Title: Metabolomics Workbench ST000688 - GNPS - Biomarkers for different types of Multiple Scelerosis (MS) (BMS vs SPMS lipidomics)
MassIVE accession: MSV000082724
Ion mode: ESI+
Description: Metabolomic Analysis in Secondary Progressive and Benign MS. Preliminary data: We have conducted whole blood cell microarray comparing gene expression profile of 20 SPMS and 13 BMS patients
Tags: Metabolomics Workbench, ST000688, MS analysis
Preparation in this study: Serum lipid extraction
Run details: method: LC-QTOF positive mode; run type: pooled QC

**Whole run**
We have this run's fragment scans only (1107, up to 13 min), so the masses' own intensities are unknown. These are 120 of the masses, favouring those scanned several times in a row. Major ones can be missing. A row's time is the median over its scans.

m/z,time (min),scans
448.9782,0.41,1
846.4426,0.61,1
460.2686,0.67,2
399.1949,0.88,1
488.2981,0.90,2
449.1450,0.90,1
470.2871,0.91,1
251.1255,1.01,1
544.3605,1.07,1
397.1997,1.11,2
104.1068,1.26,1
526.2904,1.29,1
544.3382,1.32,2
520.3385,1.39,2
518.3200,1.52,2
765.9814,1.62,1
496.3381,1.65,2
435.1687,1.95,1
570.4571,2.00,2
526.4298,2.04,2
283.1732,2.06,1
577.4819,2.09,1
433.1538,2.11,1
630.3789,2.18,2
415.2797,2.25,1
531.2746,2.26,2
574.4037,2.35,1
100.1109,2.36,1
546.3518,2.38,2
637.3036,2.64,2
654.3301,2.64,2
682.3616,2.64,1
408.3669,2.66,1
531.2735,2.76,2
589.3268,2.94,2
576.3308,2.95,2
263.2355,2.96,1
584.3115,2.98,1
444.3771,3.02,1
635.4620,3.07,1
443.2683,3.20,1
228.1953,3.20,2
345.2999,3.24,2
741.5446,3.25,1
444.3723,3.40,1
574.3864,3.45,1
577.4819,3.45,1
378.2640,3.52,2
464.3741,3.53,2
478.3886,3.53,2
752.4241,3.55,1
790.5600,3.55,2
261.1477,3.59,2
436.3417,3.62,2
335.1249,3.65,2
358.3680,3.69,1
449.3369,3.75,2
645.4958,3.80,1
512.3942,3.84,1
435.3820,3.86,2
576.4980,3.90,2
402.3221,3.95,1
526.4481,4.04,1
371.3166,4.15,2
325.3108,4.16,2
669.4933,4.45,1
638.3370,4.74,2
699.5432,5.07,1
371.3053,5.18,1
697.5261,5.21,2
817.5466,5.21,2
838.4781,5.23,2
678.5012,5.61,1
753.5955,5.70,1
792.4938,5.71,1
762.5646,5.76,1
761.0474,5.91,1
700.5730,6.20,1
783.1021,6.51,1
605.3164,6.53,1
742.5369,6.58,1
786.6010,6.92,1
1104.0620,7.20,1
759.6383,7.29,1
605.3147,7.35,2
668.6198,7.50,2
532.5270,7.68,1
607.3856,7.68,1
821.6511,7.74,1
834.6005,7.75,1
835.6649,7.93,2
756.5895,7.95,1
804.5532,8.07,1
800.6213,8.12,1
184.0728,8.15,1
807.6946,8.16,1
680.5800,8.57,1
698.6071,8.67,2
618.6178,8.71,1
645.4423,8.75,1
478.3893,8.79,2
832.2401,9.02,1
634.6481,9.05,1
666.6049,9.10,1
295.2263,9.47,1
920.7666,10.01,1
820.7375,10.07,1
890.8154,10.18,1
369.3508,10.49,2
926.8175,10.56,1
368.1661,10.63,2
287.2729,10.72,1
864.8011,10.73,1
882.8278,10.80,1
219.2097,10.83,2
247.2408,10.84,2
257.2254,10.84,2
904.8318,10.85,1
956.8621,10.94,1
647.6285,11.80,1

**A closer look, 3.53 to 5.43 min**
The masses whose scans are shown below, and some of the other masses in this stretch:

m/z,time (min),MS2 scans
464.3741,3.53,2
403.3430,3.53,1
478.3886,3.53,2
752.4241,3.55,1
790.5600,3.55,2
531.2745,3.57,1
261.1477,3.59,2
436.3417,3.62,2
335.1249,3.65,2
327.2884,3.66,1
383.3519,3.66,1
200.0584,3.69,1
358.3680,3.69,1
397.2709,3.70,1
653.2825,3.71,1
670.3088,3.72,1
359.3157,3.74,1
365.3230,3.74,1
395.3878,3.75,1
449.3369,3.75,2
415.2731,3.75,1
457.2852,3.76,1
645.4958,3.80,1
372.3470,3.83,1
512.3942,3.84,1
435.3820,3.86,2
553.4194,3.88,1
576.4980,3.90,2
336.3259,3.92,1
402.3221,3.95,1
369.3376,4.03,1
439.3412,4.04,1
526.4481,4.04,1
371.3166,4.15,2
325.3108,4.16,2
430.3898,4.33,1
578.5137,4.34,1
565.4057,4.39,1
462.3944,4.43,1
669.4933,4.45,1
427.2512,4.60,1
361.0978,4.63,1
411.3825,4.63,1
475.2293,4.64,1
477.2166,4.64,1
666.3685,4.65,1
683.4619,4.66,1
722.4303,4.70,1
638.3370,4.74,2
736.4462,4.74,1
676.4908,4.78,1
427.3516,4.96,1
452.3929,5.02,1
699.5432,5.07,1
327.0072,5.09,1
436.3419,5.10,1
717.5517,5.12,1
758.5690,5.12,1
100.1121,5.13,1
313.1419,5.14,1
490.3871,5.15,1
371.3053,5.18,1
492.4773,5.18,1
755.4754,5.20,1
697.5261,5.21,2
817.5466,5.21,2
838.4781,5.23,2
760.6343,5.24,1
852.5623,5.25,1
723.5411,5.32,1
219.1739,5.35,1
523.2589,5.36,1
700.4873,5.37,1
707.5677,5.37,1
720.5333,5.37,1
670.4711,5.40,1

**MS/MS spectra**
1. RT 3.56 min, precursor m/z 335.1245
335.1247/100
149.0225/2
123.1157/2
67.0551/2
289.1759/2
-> Likely Benzyl butyl phthalate, CCCCOC(=O)c1ccccc1C(=O)OCc1ccccc1 or a close isomer (C19H20O4, [M+Na]+). Another ion of the same compound would help confirm this.
Annotated peaks:
  m/z 67.0551 C5H7+
  m/z 123.1157 C9H15+
  m/z 149.0225 C8H5O3+
  m/z 335.1247 C19H20NaO4+ (precursor)

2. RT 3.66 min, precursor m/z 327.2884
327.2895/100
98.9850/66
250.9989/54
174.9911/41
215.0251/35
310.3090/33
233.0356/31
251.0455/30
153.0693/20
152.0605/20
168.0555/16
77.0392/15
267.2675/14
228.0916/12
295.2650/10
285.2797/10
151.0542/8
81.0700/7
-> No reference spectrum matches. No confident formula. Mass differences fit C2H4O2 to 267.2675. Low-mass fragments fit 81.0700 C6H9+, 77.0392 C6H5+.

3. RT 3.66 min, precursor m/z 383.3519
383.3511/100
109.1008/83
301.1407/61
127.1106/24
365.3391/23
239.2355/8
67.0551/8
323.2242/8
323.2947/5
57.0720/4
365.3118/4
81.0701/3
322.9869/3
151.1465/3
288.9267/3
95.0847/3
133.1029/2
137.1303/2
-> Best ion formula, uncertain: C24H47O3+.
Annotated peaks:
  m/z 67.0551 C5H7+
  m/z 109.1008 C8H13+
  m/z 127.1106 C8H15O+
  m/z 239.2355 C16H31O+
  m/z 323.2947 C21H39O2+ (C3H8O lost)
  m/z 365.3391 C24H45O2+ (H2O lost)
  m/z 383.3511 C24H47O3+ (precursor)
Chance of each structure for C24H46O3 [M+H]+:
  CCC=CCC(O)CCOC(=O)CCCCCCCCCCCCCCC (in silico) 4%
  4-(oxolan-2-yl)butan-2-yl hexadecanoate, CCCCCCCCCCCCCCCC(=O)OC(C)CCC1CCCO1 4%
  CCCCCCCCCCCCCCCC(=O)OC1CCC(C)OC1(C)C (in silico) 3%
  not listed 89%

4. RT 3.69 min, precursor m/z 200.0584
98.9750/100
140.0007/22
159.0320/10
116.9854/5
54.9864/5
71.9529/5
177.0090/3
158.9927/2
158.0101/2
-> Probably not a sample metabolite as such: calcium adduct ion, CaC7H14NO3+.

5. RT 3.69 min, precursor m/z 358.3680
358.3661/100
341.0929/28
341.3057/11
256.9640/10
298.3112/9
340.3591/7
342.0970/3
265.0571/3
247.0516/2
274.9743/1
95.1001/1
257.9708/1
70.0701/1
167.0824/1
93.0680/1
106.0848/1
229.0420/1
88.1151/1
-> Best ion formula, uncertain: C22H48NO2+.

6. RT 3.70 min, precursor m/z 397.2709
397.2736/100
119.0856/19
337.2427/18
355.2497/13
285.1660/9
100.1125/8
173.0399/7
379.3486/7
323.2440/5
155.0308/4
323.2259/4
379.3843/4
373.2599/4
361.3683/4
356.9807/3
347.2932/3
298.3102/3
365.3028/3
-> Composition C21H42KO4+; not identified further. Another ion of the same compound would help confirm this.

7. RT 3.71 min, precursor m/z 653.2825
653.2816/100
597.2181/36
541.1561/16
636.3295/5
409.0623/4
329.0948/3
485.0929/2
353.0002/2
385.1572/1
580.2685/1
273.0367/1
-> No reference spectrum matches. Tentative formulas, best first: C36H40F3N2O6+, score 0.37. Mass differences fit C4H8 to 597.2181.

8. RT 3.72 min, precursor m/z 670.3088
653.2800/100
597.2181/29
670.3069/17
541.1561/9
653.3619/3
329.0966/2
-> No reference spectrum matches. Tentative formulas, best first: C32H48NO14+, score 0.48. Mass differences fit NH3 to 653.2800.

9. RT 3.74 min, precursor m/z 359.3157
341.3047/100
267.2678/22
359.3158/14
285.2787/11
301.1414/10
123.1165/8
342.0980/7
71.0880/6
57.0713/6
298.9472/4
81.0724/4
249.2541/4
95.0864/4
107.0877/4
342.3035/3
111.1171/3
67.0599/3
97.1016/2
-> Likely the lipid MG 18:0 (C21H42O4, [M+H]+).
Annotated peaks:
  m/z 123.1165 C9H15+
  m/z 267.2678 C18H35O+ (C3H8O3 lost)
  m/z 285.2787 C18H37O2+ (C3H6O2 lost)
  m/z 341.3047 C21H41O3+ (H2O lost)
  m/z 359.3158 C21H43O4+ (precursor)

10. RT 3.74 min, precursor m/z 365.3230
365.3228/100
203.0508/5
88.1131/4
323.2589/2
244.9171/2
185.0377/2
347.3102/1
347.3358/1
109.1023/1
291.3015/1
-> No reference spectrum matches. No confident formula. Mass differences fit H2O to 347.3102. Low-mass fragments fit 88.1131 C5H14N+.

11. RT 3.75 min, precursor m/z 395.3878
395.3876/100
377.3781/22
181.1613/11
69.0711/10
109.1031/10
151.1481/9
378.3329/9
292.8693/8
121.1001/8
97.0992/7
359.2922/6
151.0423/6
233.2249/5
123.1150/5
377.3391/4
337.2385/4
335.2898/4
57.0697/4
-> Likely the lipid FA 26:1 (C26H50O2, [M+H]+).

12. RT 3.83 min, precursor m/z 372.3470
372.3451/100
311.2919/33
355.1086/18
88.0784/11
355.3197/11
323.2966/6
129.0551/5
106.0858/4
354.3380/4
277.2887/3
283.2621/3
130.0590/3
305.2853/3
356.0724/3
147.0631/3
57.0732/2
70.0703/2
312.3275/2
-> C22H46NO3+; most likely C22H45NO3 as [M+H]+. No structure assigned. Likely class: Fatty Acyls.
Annotated peaks:
  m/z 106.0858 C4H12NO2+
  m/z 129.0551 C6H9O3+
  m/z 277.2887 C20H37+
  m/z 283.2621 C18H35O2+ (C4H11NO lost)
  m/z 305.2853 C21H37O+
  m/z 311.2919 C20H39O2+ (C2H7NO lost)
  m/z 312.3275 C20H42NO+ (C2H4O2 lost)
  m/z 354.3380 C22H44NO2+ (H2O lost)
  m/z 355.3197 C22H43O3+ (NH3 lost)
  m/z 372.3451 C22H46NO3+ (precursor)
Chance of each structure for C22H45NO3 [M+H]+:
  N,N-bis(2-hydroxyethyl)octadecanamide, CCCCCCCCCCCCCCCCCC(=O)N(CCO)CCO 36%
  2-(2-hydroxyethylamino)ethyl octadecanoate, CCCCCCCCCCCCCCCCCC(=O)OCCNCCO 11%
  not listed 53%

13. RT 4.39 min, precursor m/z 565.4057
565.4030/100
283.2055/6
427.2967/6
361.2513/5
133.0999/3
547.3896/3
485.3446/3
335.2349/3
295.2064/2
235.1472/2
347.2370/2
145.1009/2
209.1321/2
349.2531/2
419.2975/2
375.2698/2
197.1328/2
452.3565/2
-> Composition C40H53O2+; not identified further.
Annotated peaks:
  m/z 133.0999 C10H13+
  m/z 145.1009 C11H13+
  m/z 197.1328 C15H17+
  m/z 209.1321 C16H17+
  m/z 235.1472 C18H19+
  m/z 283.2055 C20H27O+
  m/z 295.2064 C21H27O+
  m/z 335.2349 C24H31O+
  m/z 347.2370 C25H31O+
  m/z 349.2531 C25H33O+
  m/z 361.2513 C26H33O+
  m/z 375.2698 C27H35O+
  m/z 427.2967 C31H39O+
  m/z 547.3896 C40H51O+ (H2O lost)
  m/z 565.4030 C40H53O2+ (precursor)

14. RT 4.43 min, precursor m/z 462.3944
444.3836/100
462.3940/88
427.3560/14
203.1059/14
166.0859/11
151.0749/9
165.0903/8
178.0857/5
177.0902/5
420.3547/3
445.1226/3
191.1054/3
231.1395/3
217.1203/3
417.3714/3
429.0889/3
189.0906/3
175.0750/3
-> Best ion formula, uncertain: C29H52NO3+.
Annotated peaks:
  m/z 151.0749 C9H11O2+
  m/z 165.0903 C10H13O2+
  m/z 166.0859 C9H12NO2+
  m/z 177.0902 C11H13O2+
  m/z 178.0857 C10H12NO2+
  m/z 203.1059 C13H15O2+
  m/z 427.3560 C29H47O2+ (H2O + NH3 lost)
  m/z 444.3836 C29H50NO2+ (H2O lost)
  m/z 462.3940 C29H52NO3+ (precursor)

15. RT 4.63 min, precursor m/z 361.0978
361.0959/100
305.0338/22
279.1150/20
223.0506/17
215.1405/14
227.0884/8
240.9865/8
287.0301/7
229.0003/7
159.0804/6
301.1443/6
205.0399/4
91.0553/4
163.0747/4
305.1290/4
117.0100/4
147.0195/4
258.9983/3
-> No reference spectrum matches. No confident formula. Mass differences fit C4H8 to 305.0338. Low-mass fragments fit 91.0553 C7H7+.

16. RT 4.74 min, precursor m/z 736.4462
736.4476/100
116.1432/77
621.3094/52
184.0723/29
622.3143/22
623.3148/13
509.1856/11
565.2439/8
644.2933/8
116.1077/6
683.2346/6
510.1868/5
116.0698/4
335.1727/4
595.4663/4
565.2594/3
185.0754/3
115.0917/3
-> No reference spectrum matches. No confident formula. Low-mass fragments fit 116.1432 C7H18N+, 116.1077 C6H14NO+, 116.0698 C5H10NO2+.

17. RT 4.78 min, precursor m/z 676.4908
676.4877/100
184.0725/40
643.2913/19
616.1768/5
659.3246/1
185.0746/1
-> PC 28:1, C36H70NO8P, [M+H]+; phosphatidylcholine by its class-specific fragments.
Annotated peaks:
  m/z 184.0725 C5H15NO4P+
  m/z 676.4877 C36H71NO8P+ (precursor)

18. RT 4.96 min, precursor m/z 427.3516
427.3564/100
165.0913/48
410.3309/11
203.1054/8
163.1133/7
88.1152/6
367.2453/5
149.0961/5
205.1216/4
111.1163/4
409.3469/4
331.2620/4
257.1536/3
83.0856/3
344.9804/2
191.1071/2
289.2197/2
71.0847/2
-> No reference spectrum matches. Tentative formulas, best first: C24H47N2O4+, score 0.30. Low-mass fragments fit 111.1163 C8H15+, 83.0856 C6H11+.

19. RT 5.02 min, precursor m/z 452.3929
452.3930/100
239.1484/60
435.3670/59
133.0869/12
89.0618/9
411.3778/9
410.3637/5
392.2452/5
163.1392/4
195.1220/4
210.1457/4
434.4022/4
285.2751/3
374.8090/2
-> [M+NH4]+ of C24H50O6; a weak lead is CCCCCCCCCCCCCCOCCOCCOCCOCCOCCO or something close to it.
Annotated peaks:
  m/z 195.1220 C8H19O5+
  m/z 239.1484 C10H23O6+
  m/z 435.3670 C24H51O6+ (NH3 lost)
  m/z 452.3930 C24H54NO6+ (precursor)
Chance of each structure for C24H50O6 [M+NH4]+:
  CCCCCCCCCCCCCCOCCOCCOCCOCCOCCO 25%
  CCCCCCCCCCCCC(C)OCCOCCOCCOCCOCCO (in silico) 5%
  not listed 70%

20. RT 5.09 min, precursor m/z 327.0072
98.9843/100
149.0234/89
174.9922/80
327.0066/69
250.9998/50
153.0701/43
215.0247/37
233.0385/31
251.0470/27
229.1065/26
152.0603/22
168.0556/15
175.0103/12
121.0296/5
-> C9H19Cl3O4P+; most likely C9H18Cl3O4P as [M+H]+. No structure assigned.

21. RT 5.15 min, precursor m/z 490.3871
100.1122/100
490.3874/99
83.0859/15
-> Composition C30H52NO4+; not identified further. Likely class: Steroids and steroid derivatives.
Annotated peaks:
  m/z 83.0859 C6H11+
  m/z 100.1122 C6H14N+
  m/z 490.3874 C30H52NO4+ (precursor)

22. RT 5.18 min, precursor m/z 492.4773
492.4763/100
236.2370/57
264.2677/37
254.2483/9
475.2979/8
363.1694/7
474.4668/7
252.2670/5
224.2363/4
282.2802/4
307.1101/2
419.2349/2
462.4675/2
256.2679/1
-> Composition C32H62NO2+; not identified further. Likely class: Sphingolipids.
Annotated peaks:
  m/z 224.2363 C15H30N+
  m/z 236.2370 C16H30N+
  m/z 252.2670 C17H34N+
  m/z 254.2483 C16H32NO+
  m/z 264.2677 C18H34N+
  m/z 282.2802 C18H36NO+
  m/z 474.4668 C32H60NO+ (H2O lost)
  m/z 492.4763 C32H62NO2+ (precursor)

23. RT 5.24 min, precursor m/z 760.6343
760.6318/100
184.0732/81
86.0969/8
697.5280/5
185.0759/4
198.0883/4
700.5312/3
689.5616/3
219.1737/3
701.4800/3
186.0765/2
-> Composition C42H87N3O6P+; not identified further.
Annotated peaks:
  m/z 86.0969 C5H12N+
  m/z 184.0732 C5H15NO4P+
  m/z 760.6318 C42H87N3O6P+ (precursor)

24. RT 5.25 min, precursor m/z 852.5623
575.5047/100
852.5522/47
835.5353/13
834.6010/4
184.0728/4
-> Level 3: PI 34:2 | C43H79O13P | [M+NH4]+.
Annotated peaks:
  m/z 575.5047 C37H67O4+
  m/z 835.5353 C43H80O13P+ (NH3 lost)
  m/z 852.5522 C43H83NO13P+ (precursor)

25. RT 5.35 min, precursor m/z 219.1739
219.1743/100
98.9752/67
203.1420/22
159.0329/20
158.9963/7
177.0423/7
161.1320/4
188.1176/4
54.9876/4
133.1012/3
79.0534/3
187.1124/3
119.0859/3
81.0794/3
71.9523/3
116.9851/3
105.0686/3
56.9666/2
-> Composition C15H23O+; not identified further. This scan alone may not settle the call.

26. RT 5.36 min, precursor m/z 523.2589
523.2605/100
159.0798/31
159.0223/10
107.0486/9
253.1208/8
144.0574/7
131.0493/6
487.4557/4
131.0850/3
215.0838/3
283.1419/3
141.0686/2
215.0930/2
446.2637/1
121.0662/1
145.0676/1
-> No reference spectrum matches. Tentative formulas, best first: C33H35N2O4+, score 0.10. Low-mass fragments fit 131.0850 C10H11+.

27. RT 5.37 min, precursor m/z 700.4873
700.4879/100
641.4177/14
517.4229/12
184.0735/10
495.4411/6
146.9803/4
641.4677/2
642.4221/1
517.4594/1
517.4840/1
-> Tentatively the lipid PC 28:0 (C36H72NO8P, [M+Na]+).
Annotated peaks:
  m/z 146.9803 C2H5NaO4P+
  m/z 641.4177 C33H63NaO8P+ (C3H9N lost)
  m/z 700.4879 C36H72NNaO8P+ (precursor)

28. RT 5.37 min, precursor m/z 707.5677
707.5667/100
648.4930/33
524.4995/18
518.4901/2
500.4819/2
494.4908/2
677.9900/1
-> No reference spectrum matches. Tentative formulas, best first: C38H80N2O7P+, score 0.17. Mass differences fit C3H9N to 648.4930.

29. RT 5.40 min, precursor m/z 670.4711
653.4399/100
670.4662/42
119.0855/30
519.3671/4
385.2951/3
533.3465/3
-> C40H64NO7+; most likely C40H60O7 as [M+NH4]+. No structure assigned.
Annotated peaks:
  m/z 119.0855 C9H11+
  m/z 653.4399 C40H61O7+ (NH3 lost)
  m/z 670.4662 C40H64NO7+ (precursor)

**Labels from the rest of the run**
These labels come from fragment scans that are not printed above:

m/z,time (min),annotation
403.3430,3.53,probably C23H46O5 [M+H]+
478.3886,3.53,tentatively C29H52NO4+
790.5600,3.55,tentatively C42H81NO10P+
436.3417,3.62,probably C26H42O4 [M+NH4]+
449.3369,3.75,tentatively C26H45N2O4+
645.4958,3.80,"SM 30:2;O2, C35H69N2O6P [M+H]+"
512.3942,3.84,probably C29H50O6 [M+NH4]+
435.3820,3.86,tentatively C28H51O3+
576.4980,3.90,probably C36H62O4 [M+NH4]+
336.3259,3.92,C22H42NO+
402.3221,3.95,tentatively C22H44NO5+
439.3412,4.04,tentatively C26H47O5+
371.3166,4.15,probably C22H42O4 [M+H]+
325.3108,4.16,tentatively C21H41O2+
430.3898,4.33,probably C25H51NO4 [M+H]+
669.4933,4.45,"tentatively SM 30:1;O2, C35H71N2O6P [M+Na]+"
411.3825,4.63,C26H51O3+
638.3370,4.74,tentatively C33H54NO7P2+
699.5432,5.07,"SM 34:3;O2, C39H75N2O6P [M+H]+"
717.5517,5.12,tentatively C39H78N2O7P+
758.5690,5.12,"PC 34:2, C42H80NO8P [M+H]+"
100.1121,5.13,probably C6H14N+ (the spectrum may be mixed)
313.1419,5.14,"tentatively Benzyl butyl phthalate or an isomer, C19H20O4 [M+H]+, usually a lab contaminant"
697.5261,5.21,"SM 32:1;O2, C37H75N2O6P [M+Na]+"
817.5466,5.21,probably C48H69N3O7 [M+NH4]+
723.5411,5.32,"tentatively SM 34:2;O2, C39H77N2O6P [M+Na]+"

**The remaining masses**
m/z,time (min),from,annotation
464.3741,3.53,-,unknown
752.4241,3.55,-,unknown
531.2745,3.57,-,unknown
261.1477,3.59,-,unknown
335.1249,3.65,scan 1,"likely Benzyl butyl phthalate or an isomer, C19H20O4 [M+Na]+, usually a lab contaminant"
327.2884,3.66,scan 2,unknown
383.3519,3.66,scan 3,tentatively C24H47O3+
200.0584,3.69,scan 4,probably a calcium adduct ion
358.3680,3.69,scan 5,tentatively C22H48NO2+
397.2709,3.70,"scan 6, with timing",probably [M+K]+ of the molecule that gives 359.3157 (likely MG 18:0)
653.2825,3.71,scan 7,unknown
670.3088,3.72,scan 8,unknown
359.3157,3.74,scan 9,"likely MG 18:0, C21H42O4 [M+H]+"
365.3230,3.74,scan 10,unknown
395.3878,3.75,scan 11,"likely FA 26:1, C26H50O2 [M+H]+"
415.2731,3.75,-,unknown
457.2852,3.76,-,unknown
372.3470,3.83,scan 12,probably C22H45NO3 [M+H]+
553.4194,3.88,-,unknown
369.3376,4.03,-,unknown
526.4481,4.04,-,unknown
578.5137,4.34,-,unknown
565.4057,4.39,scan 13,C40H53O2+
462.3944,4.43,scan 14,tentatively C29H52NO3+
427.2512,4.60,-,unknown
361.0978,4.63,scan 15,unknown
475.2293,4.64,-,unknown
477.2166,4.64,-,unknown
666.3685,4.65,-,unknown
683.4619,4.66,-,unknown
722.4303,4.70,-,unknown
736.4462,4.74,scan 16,unknown
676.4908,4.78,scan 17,"PC 28:1, C36H70NO8P [M+H]+"
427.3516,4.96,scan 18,unknown
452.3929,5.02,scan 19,"tentatively CCCCCCCCCCCCCCOCCOCCOCCOCCOCCO or an isomer, C24H50O6 [M+NH4]+, usually a lab contaminant"
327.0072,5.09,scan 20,probably C9H18Cl3O4P [M+H]+
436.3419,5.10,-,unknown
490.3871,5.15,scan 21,C30H52NO4+
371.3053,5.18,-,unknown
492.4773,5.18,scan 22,C32H62NO2+
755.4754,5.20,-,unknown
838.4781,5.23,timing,probably [M+K]+ of the molecule that gives 817.5466 (C48H69N3O7)
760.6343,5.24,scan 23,C42H87N3O6P+
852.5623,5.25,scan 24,"PI 34:2, C43H79O13P [M+NH4]+"
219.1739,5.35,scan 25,probably C15H23O+
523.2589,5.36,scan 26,unknown
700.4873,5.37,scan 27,"tentatively PC 28:0, C36H72NO8P [M+Na]+"
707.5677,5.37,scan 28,unknown
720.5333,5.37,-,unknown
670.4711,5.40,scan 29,probably C40H60O7 [M+NH4]+

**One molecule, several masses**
- At 3.74 min, 2 masses probably come from one molecule, likely MG 18:0 (C21H42O4): 359.3157 [M+H]+ and 397.2709 [M+K]+.
- At 5.21 min, 2 masses probably come from one molecule, C48H69N3O7: 817.5466 [M+NH4]+ and 838.4781 [M+K]+.